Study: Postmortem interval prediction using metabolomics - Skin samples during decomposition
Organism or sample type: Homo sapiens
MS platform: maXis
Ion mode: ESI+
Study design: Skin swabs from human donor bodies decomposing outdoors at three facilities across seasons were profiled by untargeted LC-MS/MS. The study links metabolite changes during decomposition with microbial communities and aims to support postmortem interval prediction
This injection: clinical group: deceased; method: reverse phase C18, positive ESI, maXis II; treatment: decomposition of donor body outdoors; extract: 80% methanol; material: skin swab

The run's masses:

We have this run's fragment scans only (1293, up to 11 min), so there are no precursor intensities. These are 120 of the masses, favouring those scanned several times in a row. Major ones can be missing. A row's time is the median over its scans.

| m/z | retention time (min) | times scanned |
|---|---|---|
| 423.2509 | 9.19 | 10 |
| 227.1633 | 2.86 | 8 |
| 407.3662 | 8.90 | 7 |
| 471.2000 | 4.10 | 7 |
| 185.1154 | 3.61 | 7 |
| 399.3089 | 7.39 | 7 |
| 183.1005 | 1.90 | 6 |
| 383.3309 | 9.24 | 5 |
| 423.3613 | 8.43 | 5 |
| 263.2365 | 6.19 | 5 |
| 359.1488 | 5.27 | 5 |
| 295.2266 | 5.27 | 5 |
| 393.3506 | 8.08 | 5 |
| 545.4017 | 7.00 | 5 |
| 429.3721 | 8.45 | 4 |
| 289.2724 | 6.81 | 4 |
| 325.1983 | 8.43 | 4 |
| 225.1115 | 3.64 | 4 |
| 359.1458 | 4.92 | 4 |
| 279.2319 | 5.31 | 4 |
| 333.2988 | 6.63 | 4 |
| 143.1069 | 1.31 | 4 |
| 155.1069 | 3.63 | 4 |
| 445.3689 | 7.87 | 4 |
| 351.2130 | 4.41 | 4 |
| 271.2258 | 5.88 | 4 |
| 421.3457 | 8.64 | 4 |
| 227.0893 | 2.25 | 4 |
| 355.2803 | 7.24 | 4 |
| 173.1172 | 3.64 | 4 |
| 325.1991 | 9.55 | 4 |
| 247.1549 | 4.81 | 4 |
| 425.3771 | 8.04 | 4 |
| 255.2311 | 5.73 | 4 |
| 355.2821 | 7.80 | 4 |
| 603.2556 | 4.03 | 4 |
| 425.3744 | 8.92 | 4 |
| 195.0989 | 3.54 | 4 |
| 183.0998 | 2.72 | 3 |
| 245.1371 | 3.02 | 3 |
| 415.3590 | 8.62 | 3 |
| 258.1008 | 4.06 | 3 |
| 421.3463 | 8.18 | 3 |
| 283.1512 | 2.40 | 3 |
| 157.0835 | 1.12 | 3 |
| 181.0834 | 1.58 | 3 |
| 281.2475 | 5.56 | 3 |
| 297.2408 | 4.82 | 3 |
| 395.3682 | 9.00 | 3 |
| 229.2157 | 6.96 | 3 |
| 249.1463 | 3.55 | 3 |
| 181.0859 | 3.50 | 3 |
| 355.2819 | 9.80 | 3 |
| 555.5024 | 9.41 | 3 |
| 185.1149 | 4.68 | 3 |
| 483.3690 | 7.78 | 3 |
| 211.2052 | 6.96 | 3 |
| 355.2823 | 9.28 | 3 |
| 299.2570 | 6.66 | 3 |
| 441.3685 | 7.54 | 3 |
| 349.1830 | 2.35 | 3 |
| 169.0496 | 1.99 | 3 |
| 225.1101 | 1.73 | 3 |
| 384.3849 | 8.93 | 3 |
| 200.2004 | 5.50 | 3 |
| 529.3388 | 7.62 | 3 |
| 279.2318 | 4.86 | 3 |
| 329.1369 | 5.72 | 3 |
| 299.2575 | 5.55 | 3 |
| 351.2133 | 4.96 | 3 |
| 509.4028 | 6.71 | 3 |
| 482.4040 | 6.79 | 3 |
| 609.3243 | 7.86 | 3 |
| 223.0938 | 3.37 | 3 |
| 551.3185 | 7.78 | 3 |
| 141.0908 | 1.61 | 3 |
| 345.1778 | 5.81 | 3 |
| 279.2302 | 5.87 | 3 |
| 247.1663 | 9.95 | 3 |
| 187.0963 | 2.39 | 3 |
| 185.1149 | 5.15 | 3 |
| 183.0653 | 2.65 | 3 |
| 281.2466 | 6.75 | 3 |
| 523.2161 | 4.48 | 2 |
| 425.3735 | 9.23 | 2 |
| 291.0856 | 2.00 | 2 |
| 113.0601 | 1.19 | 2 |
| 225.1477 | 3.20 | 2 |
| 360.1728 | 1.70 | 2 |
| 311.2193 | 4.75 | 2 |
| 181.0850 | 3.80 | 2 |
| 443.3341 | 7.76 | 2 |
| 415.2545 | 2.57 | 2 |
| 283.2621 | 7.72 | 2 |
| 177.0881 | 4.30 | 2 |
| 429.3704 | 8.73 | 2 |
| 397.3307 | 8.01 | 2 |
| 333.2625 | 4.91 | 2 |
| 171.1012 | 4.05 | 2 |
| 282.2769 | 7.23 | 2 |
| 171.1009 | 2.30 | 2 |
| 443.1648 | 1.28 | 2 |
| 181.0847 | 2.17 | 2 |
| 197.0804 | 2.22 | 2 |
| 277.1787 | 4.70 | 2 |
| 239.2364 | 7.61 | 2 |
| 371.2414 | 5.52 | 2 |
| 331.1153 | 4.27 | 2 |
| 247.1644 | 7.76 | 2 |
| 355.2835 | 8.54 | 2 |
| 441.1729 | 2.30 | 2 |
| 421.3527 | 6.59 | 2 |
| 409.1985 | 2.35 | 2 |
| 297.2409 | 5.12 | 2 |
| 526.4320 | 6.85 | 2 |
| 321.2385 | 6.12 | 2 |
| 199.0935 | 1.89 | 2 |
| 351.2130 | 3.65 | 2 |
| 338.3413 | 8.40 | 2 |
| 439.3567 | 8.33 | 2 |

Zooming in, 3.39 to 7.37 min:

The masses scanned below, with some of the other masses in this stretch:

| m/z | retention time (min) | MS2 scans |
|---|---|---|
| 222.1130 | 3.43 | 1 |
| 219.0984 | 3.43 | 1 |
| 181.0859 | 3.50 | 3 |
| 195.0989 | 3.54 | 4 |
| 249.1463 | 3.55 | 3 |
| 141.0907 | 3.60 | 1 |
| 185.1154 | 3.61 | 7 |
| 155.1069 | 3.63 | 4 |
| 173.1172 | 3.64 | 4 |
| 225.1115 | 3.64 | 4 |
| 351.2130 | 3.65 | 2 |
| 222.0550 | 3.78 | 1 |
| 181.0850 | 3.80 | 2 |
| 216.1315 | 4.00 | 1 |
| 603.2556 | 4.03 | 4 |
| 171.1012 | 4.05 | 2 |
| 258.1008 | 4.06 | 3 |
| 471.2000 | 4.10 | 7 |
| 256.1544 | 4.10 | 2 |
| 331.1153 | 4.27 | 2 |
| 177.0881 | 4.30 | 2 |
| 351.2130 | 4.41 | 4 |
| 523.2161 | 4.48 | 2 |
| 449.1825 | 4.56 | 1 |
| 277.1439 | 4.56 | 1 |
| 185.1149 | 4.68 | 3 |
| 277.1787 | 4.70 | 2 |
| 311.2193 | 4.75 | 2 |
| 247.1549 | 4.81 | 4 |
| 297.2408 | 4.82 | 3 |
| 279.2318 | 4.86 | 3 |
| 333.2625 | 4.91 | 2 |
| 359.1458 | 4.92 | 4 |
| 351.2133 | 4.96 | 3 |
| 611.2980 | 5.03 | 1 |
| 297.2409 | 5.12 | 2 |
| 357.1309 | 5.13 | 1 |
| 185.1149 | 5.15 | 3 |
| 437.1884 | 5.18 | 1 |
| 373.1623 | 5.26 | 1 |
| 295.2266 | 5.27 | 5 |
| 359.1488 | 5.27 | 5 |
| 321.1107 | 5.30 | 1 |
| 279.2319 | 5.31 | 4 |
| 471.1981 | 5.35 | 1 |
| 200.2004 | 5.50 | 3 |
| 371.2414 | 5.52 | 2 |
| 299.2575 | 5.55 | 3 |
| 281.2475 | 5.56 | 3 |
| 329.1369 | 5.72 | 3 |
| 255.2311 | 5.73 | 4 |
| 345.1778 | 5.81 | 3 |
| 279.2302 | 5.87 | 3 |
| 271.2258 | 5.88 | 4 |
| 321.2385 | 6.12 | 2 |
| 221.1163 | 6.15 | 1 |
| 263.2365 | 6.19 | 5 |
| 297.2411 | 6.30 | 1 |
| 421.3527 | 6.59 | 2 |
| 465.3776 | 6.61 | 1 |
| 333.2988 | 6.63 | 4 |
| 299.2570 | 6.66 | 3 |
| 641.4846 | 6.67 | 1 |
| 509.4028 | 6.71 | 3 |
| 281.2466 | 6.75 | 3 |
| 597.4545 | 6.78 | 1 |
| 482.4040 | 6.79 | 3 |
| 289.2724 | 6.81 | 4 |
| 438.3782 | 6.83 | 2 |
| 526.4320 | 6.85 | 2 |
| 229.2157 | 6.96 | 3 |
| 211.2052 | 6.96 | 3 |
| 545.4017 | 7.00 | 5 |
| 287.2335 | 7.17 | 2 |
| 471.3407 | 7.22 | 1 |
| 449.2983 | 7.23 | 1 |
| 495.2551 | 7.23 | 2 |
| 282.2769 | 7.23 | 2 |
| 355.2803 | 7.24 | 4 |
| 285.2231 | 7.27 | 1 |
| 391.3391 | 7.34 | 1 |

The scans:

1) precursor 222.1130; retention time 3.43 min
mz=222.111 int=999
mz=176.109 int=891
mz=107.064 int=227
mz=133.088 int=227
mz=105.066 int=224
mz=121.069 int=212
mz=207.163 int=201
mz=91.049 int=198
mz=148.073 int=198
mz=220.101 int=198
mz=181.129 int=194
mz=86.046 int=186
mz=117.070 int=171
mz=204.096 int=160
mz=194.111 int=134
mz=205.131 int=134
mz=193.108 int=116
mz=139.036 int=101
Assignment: Tentative composition C12H16NO3+.

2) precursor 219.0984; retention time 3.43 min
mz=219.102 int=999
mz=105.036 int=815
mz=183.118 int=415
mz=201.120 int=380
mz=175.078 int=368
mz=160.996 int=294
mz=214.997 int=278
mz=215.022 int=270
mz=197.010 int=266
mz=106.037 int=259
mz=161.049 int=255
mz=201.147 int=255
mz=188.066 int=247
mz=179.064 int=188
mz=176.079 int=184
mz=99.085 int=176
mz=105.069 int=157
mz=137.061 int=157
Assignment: Tentative composition C13H15O3+. A better scan would help confirm this. Much of the strong signal is not assigned to this ion.

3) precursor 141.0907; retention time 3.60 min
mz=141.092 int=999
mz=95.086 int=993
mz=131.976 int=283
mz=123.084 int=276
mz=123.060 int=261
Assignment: Likely formula C8H12O2 ([M+H]+, ion C8H13O2+). Estimated probability 0.87.
Peaks: 95.086: C7H11+ (CH2O2 lost) | 141.092: C8H13O2+ precursor

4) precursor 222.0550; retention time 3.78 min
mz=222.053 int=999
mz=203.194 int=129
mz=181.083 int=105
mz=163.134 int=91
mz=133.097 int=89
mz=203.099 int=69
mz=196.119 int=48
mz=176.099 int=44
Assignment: Tentative composition C9H13NNaO2S+. This ion alone may not settle the call.

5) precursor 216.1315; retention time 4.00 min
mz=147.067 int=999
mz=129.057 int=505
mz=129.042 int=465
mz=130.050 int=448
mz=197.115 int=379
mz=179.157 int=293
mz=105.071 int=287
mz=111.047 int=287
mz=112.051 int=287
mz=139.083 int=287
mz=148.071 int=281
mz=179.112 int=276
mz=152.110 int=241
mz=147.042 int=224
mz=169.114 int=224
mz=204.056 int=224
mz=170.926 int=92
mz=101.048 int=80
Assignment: Tentative composition C11H19O4+. The selected precursor is its M+1 isotope peak.

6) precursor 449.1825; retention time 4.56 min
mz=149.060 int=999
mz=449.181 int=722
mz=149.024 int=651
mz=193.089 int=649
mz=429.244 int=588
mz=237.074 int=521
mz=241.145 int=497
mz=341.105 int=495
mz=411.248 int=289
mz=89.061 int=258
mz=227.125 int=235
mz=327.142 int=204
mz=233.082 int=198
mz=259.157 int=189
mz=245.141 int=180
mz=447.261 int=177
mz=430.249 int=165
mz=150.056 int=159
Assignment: Small ions: 89.061 C4H9O2+. Possible markers: 89.061 (polyethylene glycol unit). No formula scored well. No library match.

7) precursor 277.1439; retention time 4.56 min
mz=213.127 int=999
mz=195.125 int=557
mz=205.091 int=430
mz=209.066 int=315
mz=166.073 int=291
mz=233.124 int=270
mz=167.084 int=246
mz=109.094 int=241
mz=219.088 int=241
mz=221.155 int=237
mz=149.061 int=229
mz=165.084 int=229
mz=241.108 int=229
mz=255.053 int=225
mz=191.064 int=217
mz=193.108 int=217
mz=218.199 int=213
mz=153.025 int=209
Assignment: Losses from the precursor: CH2O2 + H2O to 213.127. No formula scored well. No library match.

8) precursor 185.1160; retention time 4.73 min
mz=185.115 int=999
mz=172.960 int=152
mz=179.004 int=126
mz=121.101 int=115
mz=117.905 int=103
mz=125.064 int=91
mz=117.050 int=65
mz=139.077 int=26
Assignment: Tentative composition C10H17O3+. A better scan would help confirm this.

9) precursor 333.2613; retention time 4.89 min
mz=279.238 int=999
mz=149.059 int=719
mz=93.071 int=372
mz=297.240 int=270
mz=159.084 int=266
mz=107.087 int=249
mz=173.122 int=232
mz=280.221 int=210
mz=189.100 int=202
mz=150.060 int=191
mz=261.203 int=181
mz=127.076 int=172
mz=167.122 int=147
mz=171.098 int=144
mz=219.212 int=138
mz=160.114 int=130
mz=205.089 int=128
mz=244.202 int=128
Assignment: Losses from the precursor: 2 H2O to 297.240. Small ions: 107.087 C8H11+, 93.071 C7H9+. No formula scored well. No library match.

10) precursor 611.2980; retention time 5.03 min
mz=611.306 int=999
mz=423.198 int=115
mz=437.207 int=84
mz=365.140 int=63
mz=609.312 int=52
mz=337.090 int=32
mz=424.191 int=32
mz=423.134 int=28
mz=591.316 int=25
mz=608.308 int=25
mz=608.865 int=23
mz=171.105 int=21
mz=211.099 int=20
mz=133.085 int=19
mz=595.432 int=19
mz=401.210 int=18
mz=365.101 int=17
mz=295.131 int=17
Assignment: Ion formula C29H48NaO12+; adduct and structure open. This ion alone may not settle the call.

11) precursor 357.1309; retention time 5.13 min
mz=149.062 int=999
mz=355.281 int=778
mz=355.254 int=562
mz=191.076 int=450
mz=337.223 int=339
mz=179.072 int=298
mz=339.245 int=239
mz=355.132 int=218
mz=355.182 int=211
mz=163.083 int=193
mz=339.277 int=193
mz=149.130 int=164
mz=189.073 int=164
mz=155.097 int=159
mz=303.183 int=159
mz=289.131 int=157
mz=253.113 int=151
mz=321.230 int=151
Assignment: Tentative composition C20H21O6+. A better scan would help confirm this. Much of the strong signal is not assigned to this ion.

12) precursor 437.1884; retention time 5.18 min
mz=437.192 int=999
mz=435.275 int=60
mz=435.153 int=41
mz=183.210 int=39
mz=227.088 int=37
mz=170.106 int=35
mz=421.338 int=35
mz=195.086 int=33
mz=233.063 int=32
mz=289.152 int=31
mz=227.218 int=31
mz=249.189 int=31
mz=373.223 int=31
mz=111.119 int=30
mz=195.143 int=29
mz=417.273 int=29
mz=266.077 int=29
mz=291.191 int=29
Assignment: Tentative composition C24H30NaO6+. This ion alone may not settle the call.

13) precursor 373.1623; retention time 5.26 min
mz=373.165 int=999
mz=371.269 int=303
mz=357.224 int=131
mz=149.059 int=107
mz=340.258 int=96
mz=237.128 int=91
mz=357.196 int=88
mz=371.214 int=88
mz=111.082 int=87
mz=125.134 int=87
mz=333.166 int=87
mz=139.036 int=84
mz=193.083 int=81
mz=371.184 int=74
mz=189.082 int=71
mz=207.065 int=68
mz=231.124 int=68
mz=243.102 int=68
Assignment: Small ions: 125.134 C9H17+, 111.082 C7H11O+. No formula scored well. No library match.

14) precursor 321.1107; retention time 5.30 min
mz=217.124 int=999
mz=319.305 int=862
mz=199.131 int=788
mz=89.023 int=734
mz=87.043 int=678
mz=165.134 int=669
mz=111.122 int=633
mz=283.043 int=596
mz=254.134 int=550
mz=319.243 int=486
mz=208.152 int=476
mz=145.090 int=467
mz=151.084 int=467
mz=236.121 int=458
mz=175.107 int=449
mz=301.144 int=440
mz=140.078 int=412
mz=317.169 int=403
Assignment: Small ions: 89.023 C3H5O3+, 87.043 C4H7O2+. No formula scored well. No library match.

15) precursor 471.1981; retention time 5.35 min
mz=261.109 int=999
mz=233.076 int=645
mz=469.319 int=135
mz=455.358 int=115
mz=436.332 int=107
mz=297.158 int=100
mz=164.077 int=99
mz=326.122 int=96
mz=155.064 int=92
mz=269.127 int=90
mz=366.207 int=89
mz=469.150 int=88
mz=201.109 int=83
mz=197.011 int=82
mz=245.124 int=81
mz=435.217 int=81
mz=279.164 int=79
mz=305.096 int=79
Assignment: Tentative composition C24H32NaO8+. Estimated probability 0.60.
Peaks: 201.109: C8H18NaO4+ | 233.076: C11H14NaO4+ | 261.109: C13H18NaO4+ | 297.158: C12H25O8+

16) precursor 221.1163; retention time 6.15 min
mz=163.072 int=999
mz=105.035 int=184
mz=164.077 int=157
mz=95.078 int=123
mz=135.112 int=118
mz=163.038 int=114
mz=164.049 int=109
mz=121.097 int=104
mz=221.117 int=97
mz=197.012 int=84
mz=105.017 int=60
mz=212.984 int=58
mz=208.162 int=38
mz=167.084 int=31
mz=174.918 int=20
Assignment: Ion formula C13H17O3+; adduct and structure open. A better scan would help confirm this. Much of the strong signal is not assigned to this ion.

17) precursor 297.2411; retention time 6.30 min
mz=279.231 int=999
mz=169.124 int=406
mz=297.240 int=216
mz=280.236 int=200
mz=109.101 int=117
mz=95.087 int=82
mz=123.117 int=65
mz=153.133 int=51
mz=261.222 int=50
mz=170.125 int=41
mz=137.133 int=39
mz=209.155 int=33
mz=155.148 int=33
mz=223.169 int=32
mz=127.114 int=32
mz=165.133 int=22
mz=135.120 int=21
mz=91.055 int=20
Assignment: Ion formula C18H33O3+; adduct and structure open. Estimated probability 1.00.
Peaks: 109.101: C8H13+ | 123.117: C9H15+ | 169.124: C10H17O2+ | 261.222: C18H29O+ (2 H2O lost) | 279.231: C18H31O2+ (H2O lost) | 297.240: C18H33O3+ precursor

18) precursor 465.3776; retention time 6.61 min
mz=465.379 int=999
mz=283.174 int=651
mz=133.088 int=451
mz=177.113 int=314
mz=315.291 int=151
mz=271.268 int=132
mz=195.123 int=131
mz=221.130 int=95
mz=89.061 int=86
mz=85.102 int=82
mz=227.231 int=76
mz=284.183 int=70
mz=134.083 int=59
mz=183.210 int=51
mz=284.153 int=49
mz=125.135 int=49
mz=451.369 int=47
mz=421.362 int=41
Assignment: Likely formula C25H52O7 ([M+H]+, ion C25H53O7+). Estimated probability 0.93.
Peaks: 85.102: C6H13+ | 183.210: C13H27+ | 195.123: C8H19O5+ | 283.174: C12H27O7+ | 315.291: C19H39O3+ | 465.379: C25H53O7+ precursor
Structure candidates for C25H52O7 [M+H]+, most likely first: CCCCCCCCCCCCCOCCOCCOCCOCCOCCOCCO (34%) | CC(C)CCCCCCCCCCOCCOCCOCCOCCOCCOCCO (13%) | something else (53%)

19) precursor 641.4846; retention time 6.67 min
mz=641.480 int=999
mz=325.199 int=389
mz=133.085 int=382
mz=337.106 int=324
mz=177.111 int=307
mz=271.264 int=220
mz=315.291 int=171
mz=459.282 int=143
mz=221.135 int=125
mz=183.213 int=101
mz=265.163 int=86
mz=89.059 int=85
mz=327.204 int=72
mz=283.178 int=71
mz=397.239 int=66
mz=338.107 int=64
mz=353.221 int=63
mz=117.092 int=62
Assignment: Likely formula C33H68O11 ([M+H]+, ion C33H69O11+). Estimated probability 0.89. Class: Organooxygen compounds.
Peaks: 89.059: C4H9O2+ | 117.092: C6H13O2+ | 133.085: C6H13O3+ | 177.111: C8H17O4+ | 183.213: C13H27+ | 221.135: C17H17+ | 265.163: C12H25O6+ | 271.264: C17H35O2+ | 283.178: C12H27O7+ | 315.291: C19H39O3+ | 325.199: C18H29O5+ | 397.239: C18H37O9+ | 459.282: C20H43O11+ | 641.480: C33H69O11+ precursor
Structure candidates for C33H68O11 [M+H]+, most likely first: C13-Alcohol-10-ethoxylate, CCCCCCCCCCCCCOCCOCCOCCOCCOCCOCCOCCOCCOCCOCCO (30%) | something else (70%)

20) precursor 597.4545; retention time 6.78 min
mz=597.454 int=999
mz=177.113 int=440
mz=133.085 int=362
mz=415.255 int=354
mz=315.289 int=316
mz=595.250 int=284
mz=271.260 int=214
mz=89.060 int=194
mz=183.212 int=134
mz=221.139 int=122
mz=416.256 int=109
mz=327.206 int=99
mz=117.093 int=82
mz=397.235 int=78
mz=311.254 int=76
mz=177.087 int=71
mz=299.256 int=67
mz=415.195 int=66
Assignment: Likely formula C31H64O10 ([M+H]+, ion C31H65O10+). Estimated probability 0.86. Class: Organooxygen compounds.
Peaks: 89.060: C4H9O2+ | 117.093: C6H13O2+ | 133.085: C6H13O3+ | 177.113: C8H17O4+ | 183.212: C13H27+ | 221.139: C10H21O5+ | 271.260: C17H35O2+ | 299.256: C18H35O3+ | 315.289: C19H39O3+ | 415.255: C18H39O10+ | 597.454: C31H65O10+ precursor
Structure candidates for C31H64O10 [M+H]+, most likely first: CCCCCCCCCCCCCOCCOCCOCCOCCOCCOCCOCCOCCOCCO (17%) | CC(C)CCCCCCCCCCOCCOCCOCCOCCOCCOCCOCCOCCOCCO (5%) | CCCCCCCCCCC(C)COCCOCCOCCOCCOCCOCCOCCOCCOCCO (3%) | something else (75%)

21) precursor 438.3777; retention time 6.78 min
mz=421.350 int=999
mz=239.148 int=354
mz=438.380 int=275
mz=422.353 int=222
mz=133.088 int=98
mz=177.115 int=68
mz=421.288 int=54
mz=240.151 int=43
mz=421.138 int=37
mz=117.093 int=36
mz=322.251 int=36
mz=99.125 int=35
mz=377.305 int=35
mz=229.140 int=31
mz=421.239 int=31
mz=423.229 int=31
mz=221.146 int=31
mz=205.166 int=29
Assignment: Likely formula C23H48O6 ([M+NH4]+, ion C23H52NO6+). Estimated probability 0.92. Class: Organooxygen compounds.
Peaks: 239.148: C10H23O6+ | 421.350: C23H49O6+ (NH3 lost) | 438.380: C23H52NO6+ precursor
Structure candidates for C23H48O6 [M+NH4]+, most likely first: 2-[2-[2-[2-(2-tridecoxyethoxy)ethoxy]ethoxy]ethoxy]ethanol, CCCCCCCCCCCCCOCCOCCOCCOCCOCCO (37%) | CCCCCCCCCCC(C)COCCOCCOCCOCCOCCO (in silico) (3%) | something else (60%)

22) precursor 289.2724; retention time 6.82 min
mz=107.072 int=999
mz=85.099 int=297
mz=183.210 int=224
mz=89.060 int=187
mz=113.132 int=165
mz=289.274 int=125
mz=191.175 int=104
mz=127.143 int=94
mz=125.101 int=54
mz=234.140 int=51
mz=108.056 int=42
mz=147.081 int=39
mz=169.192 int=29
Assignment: Likely formula C17H36O3 ([M+H]+, ion C17H37O3+). Estimated probability 0.97.
Peaks: 107.072: C4H11O3+ | 113.132: C8H17+ | 183.210: C13H27+ | 289.274: C17H37O3+ precursor

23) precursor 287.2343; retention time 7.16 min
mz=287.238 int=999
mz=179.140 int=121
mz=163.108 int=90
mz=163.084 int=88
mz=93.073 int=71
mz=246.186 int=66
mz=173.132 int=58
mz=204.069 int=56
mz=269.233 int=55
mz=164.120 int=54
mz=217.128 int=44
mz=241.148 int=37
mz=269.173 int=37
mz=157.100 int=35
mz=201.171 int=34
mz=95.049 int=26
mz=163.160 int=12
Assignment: Tentative composition C20H31O+. A better scan would help confirm this.

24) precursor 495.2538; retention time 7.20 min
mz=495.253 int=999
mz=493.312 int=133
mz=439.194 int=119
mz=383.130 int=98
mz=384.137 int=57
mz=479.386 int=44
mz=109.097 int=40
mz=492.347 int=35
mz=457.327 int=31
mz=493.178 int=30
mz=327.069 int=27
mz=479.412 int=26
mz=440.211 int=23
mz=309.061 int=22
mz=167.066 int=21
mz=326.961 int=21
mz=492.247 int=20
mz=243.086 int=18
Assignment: Losses from the precursor: C4H8 to 439.194. No formula scored well. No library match.

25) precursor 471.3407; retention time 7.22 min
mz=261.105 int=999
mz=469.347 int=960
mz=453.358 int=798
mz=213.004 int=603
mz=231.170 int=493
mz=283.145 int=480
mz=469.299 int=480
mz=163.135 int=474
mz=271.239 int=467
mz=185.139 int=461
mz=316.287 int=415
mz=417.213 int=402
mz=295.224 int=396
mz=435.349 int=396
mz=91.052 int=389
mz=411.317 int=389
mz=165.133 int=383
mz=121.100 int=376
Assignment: Tentative composition C30H47O4+. A better scan would help confirm this.

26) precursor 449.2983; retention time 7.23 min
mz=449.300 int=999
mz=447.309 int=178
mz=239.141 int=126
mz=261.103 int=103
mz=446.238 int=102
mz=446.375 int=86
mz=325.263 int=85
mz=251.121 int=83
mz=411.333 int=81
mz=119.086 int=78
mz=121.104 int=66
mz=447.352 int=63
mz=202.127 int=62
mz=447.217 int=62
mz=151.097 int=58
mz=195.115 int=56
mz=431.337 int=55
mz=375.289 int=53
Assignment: Tentative composition C28H42NaO3+. This ion alone may not settle the call.

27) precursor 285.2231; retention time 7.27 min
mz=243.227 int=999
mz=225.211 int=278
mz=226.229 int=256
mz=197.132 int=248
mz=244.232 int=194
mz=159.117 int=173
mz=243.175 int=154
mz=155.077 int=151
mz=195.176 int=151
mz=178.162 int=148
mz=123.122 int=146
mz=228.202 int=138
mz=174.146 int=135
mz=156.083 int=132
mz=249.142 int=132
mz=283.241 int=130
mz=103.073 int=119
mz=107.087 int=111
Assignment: Losses from the precursor: C3H6 to 243.175. Small ions: 107.087 C8H11+. No formula scored well. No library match.

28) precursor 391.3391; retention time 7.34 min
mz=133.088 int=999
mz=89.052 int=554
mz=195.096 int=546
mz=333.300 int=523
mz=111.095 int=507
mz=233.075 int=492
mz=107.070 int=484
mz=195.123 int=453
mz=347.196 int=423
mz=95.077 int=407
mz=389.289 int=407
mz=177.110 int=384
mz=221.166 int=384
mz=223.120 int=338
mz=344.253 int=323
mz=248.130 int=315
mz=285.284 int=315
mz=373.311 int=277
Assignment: Tentative composition C22H47O5+. A better scan would help confirm this. Much of the strong signal is not assigned to this ion.

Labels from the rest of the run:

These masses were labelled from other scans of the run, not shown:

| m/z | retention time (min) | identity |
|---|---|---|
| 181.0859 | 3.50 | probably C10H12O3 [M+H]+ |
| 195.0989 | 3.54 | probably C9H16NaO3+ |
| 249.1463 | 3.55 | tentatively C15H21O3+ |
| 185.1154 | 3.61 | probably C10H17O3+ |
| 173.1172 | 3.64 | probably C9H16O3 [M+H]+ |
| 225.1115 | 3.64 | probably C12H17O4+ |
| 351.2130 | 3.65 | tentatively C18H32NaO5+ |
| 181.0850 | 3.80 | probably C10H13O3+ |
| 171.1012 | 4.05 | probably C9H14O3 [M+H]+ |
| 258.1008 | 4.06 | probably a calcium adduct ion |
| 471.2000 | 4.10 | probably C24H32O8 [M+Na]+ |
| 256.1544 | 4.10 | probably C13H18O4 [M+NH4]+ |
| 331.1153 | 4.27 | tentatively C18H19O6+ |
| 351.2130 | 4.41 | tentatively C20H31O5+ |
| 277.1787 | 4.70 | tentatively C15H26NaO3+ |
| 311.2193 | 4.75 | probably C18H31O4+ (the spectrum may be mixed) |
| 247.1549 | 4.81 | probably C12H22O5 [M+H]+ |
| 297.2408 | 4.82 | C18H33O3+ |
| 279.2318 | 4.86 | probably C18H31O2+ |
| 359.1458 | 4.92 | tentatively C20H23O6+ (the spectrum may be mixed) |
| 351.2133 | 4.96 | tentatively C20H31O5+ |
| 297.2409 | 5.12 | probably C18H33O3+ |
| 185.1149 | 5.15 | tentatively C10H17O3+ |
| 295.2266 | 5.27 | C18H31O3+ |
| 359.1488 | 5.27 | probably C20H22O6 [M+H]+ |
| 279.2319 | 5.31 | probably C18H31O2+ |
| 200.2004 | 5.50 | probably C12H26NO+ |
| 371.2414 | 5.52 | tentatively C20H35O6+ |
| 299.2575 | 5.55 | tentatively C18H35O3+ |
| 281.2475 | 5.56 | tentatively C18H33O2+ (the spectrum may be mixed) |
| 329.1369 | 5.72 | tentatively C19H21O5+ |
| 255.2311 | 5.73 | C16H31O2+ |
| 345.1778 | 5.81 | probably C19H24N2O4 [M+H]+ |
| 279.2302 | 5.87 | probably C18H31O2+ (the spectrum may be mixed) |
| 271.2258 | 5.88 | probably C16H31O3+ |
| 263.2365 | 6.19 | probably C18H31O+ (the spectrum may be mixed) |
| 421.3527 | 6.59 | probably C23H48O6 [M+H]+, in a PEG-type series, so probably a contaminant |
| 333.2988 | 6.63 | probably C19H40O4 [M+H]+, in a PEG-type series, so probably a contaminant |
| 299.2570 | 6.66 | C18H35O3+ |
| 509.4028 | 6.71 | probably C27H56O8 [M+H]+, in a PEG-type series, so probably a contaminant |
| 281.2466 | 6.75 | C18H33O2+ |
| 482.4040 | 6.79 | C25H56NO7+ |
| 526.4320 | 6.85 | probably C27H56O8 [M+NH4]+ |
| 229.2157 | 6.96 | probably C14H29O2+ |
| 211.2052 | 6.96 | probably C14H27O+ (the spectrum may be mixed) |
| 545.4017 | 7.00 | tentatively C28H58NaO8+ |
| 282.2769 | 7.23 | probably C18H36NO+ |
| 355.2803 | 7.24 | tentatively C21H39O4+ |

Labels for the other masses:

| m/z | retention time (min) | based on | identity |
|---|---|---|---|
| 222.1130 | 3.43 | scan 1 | tentatively C12H16NO3+ |
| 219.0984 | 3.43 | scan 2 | tentatively C13H15O3+ (the spectrum may be mixed) |
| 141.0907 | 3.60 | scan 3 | probably C8H12O2 [M+H]+ |
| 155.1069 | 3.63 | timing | probably [M+H-H2O]+ of the molecule that gives 173.1172 (C9H16O3) |
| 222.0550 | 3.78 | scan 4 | tentatively C9H13NNaO2S+ |
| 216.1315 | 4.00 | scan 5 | perhaps an isotope peak of C11H19O4+ |
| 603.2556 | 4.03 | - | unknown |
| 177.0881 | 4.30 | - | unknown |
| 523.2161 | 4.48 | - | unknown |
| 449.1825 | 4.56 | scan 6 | unknown |
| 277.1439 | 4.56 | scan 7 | unknown |
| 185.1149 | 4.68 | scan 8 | tentatively C10H17O3+ |
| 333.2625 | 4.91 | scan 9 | unknown |
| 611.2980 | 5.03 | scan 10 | probably C29H48NaO12+ |
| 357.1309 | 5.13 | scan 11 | tentatively C20H21O6+ (the spectrum may be mixed) |
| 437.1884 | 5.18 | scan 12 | tentatively C24H30NaO6+ |
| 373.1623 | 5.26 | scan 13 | unknown |
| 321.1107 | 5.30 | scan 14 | unknown |
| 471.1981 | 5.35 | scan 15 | tentatively C24H32NaO8+ |
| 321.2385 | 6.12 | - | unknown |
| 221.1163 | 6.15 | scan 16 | probably C13H17O3+ (the spectrum may be mixed) |
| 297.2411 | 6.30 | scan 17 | C18H33O3+ |
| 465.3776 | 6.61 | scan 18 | probably C25H52O7 [M+H]+, in a PEG-type series, so probably a contaminant |
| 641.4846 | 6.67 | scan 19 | probably C33H68O11 [M+H]+, in a PEG-type series, so probably a contaminant |
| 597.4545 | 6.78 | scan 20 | probably C31H64O10 [M+H]+, in a PEG-type series, so probably a contaminant |
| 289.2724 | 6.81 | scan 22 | probably C17H36O3 [M+H]+, in a PEG-type series, so probably a contaminant |
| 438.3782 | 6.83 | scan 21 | probably C23H48O6 [M+NH4]+ |
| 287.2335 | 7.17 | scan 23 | tentatively C20H31O+ |
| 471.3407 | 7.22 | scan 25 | tentatively C30H47O4+ |
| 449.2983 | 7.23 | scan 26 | tentatively C28H42NaO3+ |
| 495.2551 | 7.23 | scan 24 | unknown |
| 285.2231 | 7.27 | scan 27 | unknown |
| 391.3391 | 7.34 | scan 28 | tentatively C22H47O5+ (the spectrum may be mixed) |

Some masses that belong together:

- At 3.64 min, 2 masses probably come from one molecule, C9H16O3: 173.1172 [M+H]+ and 155.1069 [M+H-H2O]+.